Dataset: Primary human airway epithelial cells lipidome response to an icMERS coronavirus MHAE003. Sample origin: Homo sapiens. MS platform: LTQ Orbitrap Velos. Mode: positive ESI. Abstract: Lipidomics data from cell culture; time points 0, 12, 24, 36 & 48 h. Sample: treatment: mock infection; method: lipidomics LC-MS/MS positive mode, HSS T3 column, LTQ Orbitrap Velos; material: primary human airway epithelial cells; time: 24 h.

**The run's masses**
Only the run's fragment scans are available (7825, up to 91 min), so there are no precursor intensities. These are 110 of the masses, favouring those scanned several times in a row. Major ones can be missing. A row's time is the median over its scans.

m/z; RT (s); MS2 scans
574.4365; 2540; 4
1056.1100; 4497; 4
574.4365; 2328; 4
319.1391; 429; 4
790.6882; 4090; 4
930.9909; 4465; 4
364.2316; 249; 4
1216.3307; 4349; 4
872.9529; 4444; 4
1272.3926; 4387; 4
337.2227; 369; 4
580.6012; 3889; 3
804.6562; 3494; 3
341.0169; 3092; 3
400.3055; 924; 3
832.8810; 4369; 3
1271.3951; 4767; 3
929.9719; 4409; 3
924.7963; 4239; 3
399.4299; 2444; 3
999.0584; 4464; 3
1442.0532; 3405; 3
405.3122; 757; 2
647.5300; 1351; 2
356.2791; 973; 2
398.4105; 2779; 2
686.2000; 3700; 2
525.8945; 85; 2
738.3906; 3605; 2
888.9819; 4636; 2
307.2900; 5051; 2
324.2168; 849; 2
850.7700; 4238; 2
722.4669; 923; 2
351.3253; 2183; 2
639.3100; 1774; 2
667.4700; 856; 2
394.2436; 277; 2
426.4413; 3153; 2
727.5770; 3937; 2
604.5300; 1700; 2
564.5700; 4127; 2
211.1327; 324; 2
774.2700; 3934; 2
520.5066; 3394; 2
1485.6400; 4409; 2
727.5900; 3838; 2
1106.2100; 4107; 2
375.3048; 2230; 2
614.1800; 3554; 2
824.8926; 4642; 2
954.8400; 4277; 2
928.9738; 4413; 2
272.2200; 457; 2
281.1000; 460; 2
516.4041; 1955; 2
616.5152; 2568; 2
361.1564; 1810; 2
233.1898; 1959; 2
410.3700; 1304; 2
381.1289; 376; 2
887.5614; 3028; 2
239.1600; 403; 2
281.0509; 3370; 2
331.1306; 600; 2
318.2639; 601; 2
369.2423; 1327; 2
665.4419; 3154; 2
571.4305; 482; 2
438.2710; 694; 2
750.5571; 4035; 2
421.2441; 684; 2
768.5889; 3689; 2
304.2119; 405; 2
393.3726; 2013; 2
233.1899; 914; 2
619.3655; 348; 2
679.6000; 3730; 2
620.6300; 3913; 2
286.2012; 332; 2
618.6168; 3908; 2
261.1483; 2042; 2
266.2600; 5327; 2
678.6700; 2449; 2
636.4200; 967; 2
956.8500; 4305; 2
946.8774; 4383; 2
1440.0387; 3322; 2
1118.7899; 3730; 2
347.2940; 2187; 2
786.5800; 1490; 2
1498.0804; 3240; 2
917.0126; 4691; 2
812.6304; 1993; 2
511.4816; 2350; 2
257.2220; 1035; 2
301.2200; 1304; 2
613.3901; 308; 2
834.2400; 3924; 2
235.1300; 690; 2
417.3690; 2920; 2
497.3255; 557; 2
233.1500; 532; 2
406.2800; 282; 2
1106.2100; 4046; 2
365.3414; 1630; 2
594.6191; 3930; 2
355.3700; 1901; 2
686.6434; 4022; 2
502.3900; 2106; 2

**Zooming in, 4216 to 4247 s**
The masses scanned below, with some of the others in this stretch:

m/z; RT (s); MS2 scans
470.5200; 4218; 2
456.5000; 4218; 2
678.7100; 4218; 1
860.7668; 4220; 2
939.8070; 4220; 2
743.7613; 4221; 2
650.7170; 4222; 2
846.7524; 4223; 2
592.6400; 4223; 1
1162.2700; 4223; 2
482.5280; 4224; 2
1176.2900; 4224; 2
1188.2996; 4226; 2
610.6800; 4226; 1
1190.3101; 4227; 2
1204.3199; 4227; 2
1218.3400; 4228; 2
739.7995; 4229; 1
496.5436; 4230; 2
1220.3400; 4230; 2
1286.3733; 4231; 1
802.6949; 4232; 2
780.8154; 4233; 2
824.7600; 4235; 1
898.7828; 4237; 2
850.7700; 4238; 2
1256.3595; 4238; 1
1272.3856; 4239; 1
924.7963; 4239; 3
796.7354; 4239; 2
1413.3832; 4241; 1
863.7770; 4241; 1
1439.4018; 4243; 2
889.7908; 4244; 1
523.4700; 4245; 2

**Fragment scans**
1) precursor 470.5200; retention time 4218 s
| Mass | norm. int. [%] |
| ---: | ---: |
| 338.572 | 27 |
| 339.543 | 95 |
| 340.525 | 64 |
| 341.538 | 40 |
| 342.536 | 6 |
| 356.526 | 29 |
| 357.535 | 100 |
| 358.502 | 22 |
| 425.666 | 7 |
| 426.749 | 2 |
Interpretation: Best ion formula, uncertain: C31H66NO+. What was isolated is the M+2 isotope of that ion.

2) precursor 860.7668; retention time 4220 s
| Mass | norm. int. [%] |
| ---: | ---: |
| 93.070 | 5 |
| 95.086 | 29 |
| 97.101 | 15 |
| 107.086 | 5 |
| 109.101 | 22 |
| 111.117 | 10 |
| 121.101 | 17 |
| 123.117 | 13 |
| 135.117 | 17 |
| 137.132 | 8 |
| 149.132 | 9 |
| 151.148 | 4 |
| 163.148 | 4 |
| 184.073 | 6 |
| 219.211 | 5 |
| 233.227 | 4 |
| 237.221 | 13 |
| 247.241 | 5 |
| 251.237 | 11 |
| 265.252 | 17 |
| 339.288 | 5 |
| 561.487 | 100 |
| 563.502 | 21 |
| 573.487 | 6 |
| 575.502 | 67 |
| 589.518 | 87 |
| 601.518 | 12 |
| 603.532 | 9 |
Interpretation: triacylglycerol; TG 51:3; C54H98O6; [M+NH4]+.
Assigned peaks:
  93.070 = C7H9+
  95.086 = C7H11+
  97.101 = C7H13+
  107.086 = C8H11+
  109.101 = C8H13+
  111.117 = C8H15+
  121.101 = C9H13+
  123.117 = C9H15+
  135.117 = C10H15+
  137.132 = C10H17+
  149.132 = C11H17+
  151.148 = C11H19+
  163.148 = C12H19+
  219.211 = C16H27+
  233.227 = C17H29+
  237.221 = C16H29O+
  247.241 = C18H31+
  251.237 = C17H31O+
  265.252 = C18H33O+
  339.288 = C21H39O3+
  561.487 = C36H65O4+
  563.502 = C36H67O4+
  573.487 = C37H65O4+
  575.502 = C37H67O4+
  589.518 = C38H69O4+
  601.518 = C39H69O4+
  603.532 = C39H71O4+

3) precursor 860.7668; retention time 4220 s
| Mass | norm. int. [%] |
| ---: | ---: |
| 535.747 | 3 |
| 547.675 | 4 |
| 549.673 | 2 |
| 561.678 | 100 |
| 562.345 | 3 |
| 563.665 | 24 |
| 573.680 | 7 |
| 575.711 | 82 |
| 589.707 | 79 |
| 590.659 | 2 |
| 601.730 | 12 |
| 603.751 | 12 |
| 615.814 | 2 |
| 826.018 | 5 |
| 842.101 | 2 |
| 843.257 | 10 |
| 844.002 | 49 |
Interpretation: Composition C54H102NO6+; not identified further. A better scan would help confirm this.

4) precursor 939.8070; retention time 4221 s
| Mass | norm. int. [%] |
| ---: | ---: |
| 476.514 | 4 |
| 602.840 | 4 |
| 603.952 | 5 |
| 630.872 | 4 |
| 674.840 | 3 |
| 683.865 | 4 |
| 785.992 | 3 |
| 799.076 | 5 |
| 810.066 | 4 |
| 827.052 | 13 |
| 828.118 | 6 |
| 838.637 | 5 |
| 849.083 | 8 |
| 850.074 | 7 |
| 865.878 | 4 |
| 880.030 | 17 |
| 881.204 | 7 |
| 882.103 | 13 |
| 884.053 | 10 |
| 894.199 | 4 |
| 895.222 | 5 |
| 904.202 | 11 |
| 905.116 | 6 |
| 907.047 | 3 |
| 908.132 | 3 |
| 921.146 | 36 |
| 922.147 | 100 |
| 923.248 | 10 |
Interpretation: Best ion formula, uncertain: C59H107N2O6+. Another ion of the same compound would help confirm this.

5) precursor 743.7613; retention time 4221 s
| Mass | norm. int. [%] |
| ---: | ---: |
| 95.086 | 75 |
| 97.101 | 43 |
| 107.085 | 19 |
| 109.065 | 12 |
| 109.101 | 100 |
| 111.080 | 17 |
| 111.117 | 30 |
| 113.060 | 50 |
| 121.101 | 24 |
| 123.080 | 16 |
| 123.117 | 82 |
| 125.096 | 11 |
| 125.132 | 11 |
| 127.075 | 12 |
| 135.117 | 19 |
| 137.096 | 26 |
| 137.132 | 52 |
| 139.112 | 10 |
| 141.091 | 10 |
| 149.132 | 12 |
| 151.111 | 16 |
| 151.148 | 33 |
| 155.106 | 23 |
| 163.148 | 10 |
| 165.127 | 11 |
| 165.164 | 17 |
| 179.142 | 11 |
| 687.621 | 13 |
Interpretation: Formula candidates: C51H99O2+, score 0.77. The first would be C51H98O2 as [M+H]+. If C51H99O2+: assigned product ions: 179.142 C12H19O+, 165.164 C12H21+, 165.127 C11H17O+, 163.148 C12H19+, 155.106 C9H15O2+, 151.148 C11H19+, 151.111 C10H15O+, 149.132 C11H17+, 141.091 C8H13O2+, 139.112 C9H15O+, 137.132 C10H17+, 137.096 C9H13O+, 135.117 C10H15+, 127.075 C7H11O2+, 125.132 C9H17+, 125.096 C8H13O+, 123.117 C9H15+, 123.080 C8H11O+, 121.101 C9H13+, 113.060 C6H9O2+, 111.117 C8H15+, 111.080 C7H11O+, 109.101 C8H13+, 109.065 C7H9O+, 107.085 C8H11+, 97.101 C7H13+, 95.086 C7H11+. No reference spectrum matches.

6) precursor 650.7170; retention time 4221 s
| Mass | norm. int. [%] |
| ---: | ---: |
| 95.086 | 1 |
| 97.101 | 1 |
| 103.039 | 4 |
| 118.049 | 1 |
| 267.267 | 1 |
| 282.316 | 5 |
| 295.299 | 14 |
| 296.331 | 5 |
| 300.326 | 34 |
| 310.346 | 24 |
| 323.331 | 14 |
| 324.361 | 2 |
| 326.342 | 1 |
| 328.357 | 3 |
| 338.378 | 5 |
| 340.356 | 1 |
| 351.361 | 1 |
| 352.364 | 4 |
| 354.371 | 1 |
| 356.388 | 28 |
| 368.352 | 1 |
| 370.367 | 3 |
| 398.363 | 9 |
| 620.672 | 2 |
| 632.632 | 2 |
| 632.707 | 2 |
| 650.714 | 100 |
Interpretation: Formula candidates: C44H92NO+, score 0.68. The first would be C44H91NO as [M+H]+. If C44H92NO+: fragments: 632.707 C44H90N+, 620.672 C42H86NO+, 356.388 C23H50NO+, 338.378 C23H48N+, 328.357 C21H46NO+, 324.361 C22H46N+, 323.331 C22H43O+, 310.346 C21H44N+, 300.326 C19H42NO+, 296.331 C20H42N+, 295.299 C20H39O+, 282.316 C19H40N+. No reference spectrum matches.

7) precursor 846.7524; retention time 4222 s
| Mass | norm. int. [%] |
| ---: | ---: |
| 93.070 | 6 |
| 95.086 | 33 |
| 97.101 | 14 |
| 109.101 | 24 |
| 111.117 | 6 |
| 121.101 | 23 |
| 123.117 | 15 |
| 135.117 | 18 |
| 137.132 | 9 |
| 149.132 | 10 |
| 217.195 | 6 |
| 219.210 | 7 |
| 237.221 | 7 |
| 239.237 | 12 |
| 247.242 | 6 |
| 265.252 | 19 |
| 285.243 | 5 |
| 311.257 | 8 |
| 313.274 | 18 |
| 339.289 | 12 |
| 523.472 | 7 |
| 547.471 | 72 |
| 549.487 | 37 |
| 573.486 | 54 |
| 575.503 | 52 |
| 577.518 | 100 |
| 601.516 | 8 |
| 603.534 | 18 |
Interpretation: [M+NH4]+ of TG 50:3, C53H96O6 (rule-based lipid annotation).
Assigned peaks:
  93.070 = C7H9+
  95.086 = C7H11+
  97.101 = C7H13+
  109.101 = C8H13+
  111.117 = C8H15+
  121.101 = C9H13+
  123.117 = C9H15+
  135.117 = C10H15+
  137.132 = C10H17+
  149.132 = C11H17+
  217.195 = C16H25+
  219.210 = C16H27+
  237.221 = C16H29O+
  239.237 = C16H31O+
  247.242 = C18H31+
  265.252 = C18H33O+
  285.243 = C17H33O3+
  311.257 = C19H35O3+
  313.274 = C19H37O3+
  339.289 = C21H39O3+
  523.472 = C33H63O4+
  547.471 = C35H63O4+
  549.487 = C35H65O4+
  573.486 = C37H65O4+
  575.503 = C37H67O4+
  577.518 = C37H69O4+
  601.516 = C39H69O4+
  603.534 = C39H71O4+

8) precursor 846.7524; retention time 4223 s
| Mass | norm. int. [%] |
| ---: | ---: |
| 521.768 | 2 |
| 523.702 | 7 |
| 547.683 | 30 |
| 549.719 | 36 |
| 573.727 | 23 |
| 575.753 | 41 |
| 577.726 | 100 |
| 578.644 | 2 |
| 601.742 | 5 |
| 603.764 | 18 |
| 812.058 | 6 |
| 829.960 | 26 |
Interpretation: Best ion formula, uncertain: C53H100NO6+.

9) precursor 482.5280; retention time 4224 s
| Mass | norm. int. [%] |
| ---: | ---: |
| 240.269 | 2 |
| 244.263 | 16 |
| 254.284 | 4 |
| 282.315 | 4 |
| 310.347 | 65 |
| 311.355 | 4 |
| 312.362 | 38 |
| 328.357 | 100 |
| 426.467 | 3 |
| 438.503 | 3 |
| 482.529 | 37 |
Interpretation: Composition C32H68NO+; not identified further. Likely class: Organonitrogen compounds.
Assigned peaks:
  244.263 = C15H34NO+
  254.284 = C17H36N+
  310.347 = C21H44N+
  312.362 = C21H46N+
  328.357 = C21H46NO+
  482.529 = C32H68NO+ (precursor)

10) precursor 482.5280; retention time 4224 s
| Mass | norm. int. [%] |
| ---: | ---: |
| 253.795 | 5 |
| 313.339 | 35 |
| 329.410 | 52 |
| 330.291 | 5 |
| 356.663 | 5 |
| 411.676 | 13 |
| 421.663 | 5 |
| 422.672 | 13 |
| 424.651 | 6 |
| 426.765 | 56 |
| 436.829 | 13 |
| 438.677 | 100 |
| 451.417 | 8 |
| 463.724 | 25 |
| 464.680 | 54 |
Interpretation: Composition C32H68NO+; not identified further. A better scan would help confirm this.

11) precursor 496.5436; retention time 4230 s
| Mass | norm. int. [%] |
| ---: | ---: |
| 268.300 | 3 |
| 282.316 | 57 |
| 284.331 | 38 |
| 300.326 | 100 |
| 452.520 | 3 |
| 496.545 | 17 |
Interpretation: Ion C33H70NO+, likely [M]+ of C33H70NO; structure open.
Structure candidates for C33H70NO [M]+, most likely first:
  CCCCCCCCCCCCCCCC[N+](C)(CCO)CCCCCCCCCCCCCC (in silico) (0.15)
  3-hydroxybutyl-methyl-di(tetradecyl)azanium, CCCCCCCCCCCCCC[N+](C)(CCCCCCCCCCCCCC)CCC(C)O (0.05)
  CCCCCCCCCCCCCCCC[N+](C)(CCCCCCCCCCCCCC)C(C)O (in silico) (0.04)
  something else (0.76)
Assigned peaks:
  282.316 = C19H40N+
  284.331 = C19H42N+
  300.326 = C19H42NO+
  496.545 = C33H70NO+ (precursor)

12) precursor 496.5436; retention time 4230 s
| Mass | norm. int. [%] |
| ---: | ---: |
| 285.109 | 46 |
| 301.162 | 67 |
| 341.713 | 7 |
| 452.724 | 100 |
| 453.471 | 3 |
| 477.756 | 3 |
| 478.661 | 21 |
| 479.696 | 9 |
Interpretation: Composition C33H70NO+; not identified further. A better scan would help confirm this.

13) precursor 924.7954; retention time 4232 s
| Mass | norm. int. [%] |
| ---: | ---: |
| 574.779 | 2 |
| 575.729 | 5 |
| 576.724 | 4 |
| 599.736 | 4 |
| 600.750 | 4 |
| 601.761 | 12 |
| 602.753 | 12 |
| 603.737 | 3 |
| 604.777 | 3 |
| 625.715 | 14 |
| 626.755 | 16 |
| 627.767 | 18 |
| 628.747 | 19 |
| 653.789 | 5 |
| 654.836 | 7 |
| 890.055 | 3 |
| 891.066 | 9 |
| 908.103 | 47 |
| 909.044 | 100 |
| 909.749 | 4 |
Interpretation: Best ion formula, uncertain: C59H106NO6+. A better scan would help confirm this. Much of the strong signal is not assigned to this ion.

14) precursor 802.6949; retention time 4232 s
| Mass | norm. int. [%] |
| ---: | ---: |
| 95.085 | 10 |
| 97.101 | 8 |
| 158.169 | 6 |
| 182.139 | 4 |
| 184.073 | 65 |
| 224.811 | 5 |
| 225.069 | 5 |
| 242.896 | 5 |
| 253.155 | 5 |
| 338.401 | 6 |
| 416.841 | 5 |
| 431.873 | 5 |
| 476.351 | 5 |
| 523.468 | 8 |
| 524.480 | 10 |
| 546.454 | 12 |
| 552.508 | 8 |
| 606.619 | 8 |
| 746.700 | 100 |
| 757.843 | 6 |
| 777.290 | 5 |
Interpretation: Fragments with one fitting formula: 97.101 C7H13+, 95.085 C7H11+. No formula scored well. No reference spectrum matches.

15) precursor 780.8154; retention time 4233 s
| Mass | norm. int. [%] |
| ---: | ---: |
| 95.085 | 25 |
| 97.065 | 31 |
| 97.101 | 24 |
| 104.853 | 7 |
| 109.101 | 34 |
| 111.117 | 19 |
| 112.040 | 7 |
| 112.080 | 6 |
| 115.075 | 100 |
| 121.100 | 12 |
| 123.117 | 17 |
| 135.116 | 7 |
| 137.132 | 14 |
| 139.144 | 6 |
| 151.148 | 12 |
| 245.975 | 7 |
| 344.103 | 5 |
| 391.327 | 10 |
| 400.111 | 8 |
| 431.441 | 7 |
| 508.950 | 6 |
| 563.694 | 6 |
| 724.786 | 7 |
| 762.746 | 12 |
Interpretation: Fragments with one fitting formula: 151.148 C11H19+, 137.132 C10H17+, 135.116 C10H15+, 123.117 C9H15+, 121.100 C9H13+, 112.040 C5H6NO2+, 111.117 C8H15+, 109.101 C8H13+, 97.101 C7H13+, 95.085 C7H11+. No formula scored well. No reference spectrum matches.

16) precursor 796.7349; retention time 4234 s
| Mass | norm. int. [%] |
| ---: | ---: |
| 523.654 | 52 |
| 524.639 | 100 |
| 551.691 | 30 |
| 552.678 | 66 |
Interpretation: Composition C49H98NO6+; not identified further. A better scan would help confirm this.

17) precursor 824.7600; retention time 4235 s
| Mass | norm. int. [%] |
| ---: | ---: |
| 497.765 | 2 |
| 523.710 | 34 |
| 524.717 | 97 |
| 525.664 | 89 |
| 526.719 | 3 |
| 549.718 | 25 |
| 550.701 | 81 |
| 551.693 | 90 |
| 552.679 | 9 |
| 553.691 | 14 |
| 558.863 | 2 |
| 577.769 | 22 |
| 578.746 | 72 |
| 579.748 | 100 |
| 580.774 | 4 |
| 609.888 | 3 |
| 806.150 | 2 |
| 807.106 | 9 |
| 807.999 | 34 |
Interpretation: Best ion formula, uncertain: C51H100NO6+. What was isolated is the M+2 isotope of that ion.

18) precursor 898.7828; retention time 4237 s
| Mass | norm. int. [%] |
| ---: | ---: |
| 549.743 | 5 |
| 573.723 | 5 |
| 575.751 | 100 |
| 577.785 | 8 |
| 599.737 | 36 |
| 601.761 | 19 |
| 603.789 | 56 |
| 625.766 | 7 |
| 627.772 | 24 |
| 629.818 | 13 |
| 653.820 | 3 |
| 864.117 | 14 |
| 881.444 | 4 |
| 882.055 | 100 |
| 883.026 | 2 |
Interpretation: Best ion formula, uncertain: C57H104NO6+.

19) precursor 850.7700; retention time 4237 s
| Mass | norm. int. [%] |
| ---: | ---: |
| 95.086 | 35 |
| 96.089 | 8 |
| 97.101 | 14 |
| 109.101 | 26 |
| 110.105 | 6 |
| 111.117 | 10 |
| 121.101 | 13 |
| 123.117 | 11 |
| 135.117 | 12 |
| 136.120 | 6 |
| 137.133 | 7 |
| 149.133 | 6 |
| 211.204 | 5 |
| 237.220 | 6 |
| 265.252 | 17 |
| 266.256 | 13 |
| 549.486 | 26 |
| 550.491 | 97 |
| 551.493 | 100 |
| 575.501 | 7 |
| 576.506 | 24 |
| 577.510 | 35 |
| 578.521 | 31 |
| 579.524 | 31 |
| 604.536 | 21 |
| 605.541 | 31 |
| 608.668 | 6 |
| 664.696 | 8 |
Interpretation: Best ion formula, uncertain: C53H102NO6+. What was isolated is the M+2 isotope of that ion.

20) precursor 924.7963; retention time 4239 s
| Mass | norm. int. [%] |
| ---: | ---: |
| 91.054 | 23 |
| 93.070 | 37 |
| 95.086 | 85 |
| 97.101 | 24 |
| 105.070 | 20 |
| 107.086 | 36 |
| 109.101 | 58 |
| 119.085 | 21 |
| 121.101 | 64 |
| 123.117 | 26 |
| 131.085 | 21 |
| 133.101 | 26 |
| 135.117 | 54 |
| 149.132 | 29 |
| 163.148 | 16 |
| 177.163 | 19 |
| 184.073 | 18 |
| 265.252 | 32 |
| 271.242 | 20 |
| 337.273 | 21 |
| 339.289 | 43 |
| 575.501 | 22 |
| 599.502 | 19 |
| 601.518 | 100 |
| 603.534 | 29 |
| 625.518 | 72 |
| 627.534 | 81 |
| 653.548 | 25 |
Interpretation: Lipid: TG 56:6 (C59H102O6, [M+NH4]+).
Assigned peaks:
  91.054 = C7H7+
  93.070 = C7H9+
  95.086 = C7H11+
  97.101 = C7H13+
  105.070 = C8H9+
  107.086 = C8H11+
  109.101 = C8H13+
  119.085 = C9H11+
  121.101 = C9H13+
  123.117 = C9H15+
  131.085 = C10H11+
  133.101 = C10H13+
  135.117 = C10H15+
  149.132 = C11H17+
  163.148 = C12H19+
  177.163 = C13H21+
  265.252 = C18H33O+
  271.242 = C20H31+
  337.273 = C21H37O3+
  339.289 = C21H39O3+
  575.501 = C37H67O4+
  599.502 = C39H67O4+
  601.518 = C39H69O4+
  603.534 = C39H71O4+
  625.518 = C41H69O4+
  627.534 = C41H71O4+
  653.548 = C43H73O4+

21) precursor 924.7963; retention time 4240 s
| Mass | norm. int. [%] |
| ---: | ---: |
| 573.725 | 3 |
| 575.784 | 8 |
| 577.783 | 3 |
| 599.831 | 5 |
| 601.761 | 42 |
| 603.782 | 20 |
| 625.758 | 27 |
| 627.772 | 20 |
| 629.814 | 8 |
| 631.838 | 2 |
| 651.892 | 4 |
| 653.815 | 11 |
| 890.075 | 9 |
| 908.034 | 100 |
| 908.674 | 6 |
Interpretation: Best ion formula, uncertain: C59H106NO6+. A better scan would help confirm this. Much of the strong signal is not assigned to this ion.

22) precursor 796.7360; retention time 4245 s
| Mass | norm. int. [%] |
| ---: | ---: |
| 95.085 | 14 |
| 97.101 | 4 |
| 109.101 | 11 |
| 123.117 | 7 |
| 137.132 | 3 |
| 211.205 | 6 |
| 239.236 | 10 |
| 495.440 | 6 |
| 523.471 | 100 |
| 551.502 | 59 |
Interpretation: Lipid: TG 46:0 (C49H94O6, [M+NH4]+). Only the total of carbons and double bonds is known.
Assigned peaks:
  95.085 = C7H11+
  97.101 = C7H13+
  109.101 = C8H13+
  123.117 = C9H15+
  211.205 = C14H27O+
  239.236 = C16H31O+
  495.440 = C31H59O4+
  523.471 = C33H63O4+
  551.502 = C35H67O4+

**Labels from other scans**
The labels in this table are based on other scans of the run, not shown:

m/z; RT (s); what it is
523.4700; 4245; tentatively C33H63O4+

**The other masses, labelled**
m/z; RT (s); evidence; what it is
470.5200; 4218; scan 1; perhaps an isotope peak of C31H66NO+
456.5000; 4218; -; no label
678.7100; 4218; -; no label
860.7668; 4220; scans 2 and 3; TG 51:3, C54H98O6 [M+NH4]+
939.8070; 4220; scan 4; tentatively C59H107N2O6+
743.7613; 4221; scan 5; no label
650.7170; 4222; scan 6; no label
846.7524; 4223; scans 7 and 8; TG 50:3, C53H96O6 [M+NH4]+
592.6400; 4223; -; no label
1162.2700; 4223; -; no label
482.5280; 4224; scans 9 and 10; C32H68NO+
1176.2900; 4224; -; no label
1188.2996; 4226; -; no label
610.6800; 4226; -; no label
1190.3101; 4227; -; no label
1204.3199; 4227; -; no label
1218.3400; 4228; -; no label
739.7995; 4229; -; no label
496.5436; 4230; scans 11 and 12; probably C33H70NO [M]+
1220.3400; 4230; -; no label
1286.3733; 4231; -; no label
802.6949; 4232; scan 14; no label
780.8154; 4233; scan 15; no label
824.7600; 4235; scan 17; perhaps an isotope peak of C51H100NO6+
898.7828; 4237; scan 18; tentatively C57H104NO6+
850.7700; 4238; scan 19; perhaps an isotope peak of C53H102NO6+
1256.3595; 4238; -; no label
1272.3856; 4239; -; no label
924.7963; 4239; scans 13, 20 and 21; TG 56:6, C59H102O6 [M+NH4]+
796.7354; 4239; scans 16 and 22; TG 46:0, C49H94O6 [M+NH4]+
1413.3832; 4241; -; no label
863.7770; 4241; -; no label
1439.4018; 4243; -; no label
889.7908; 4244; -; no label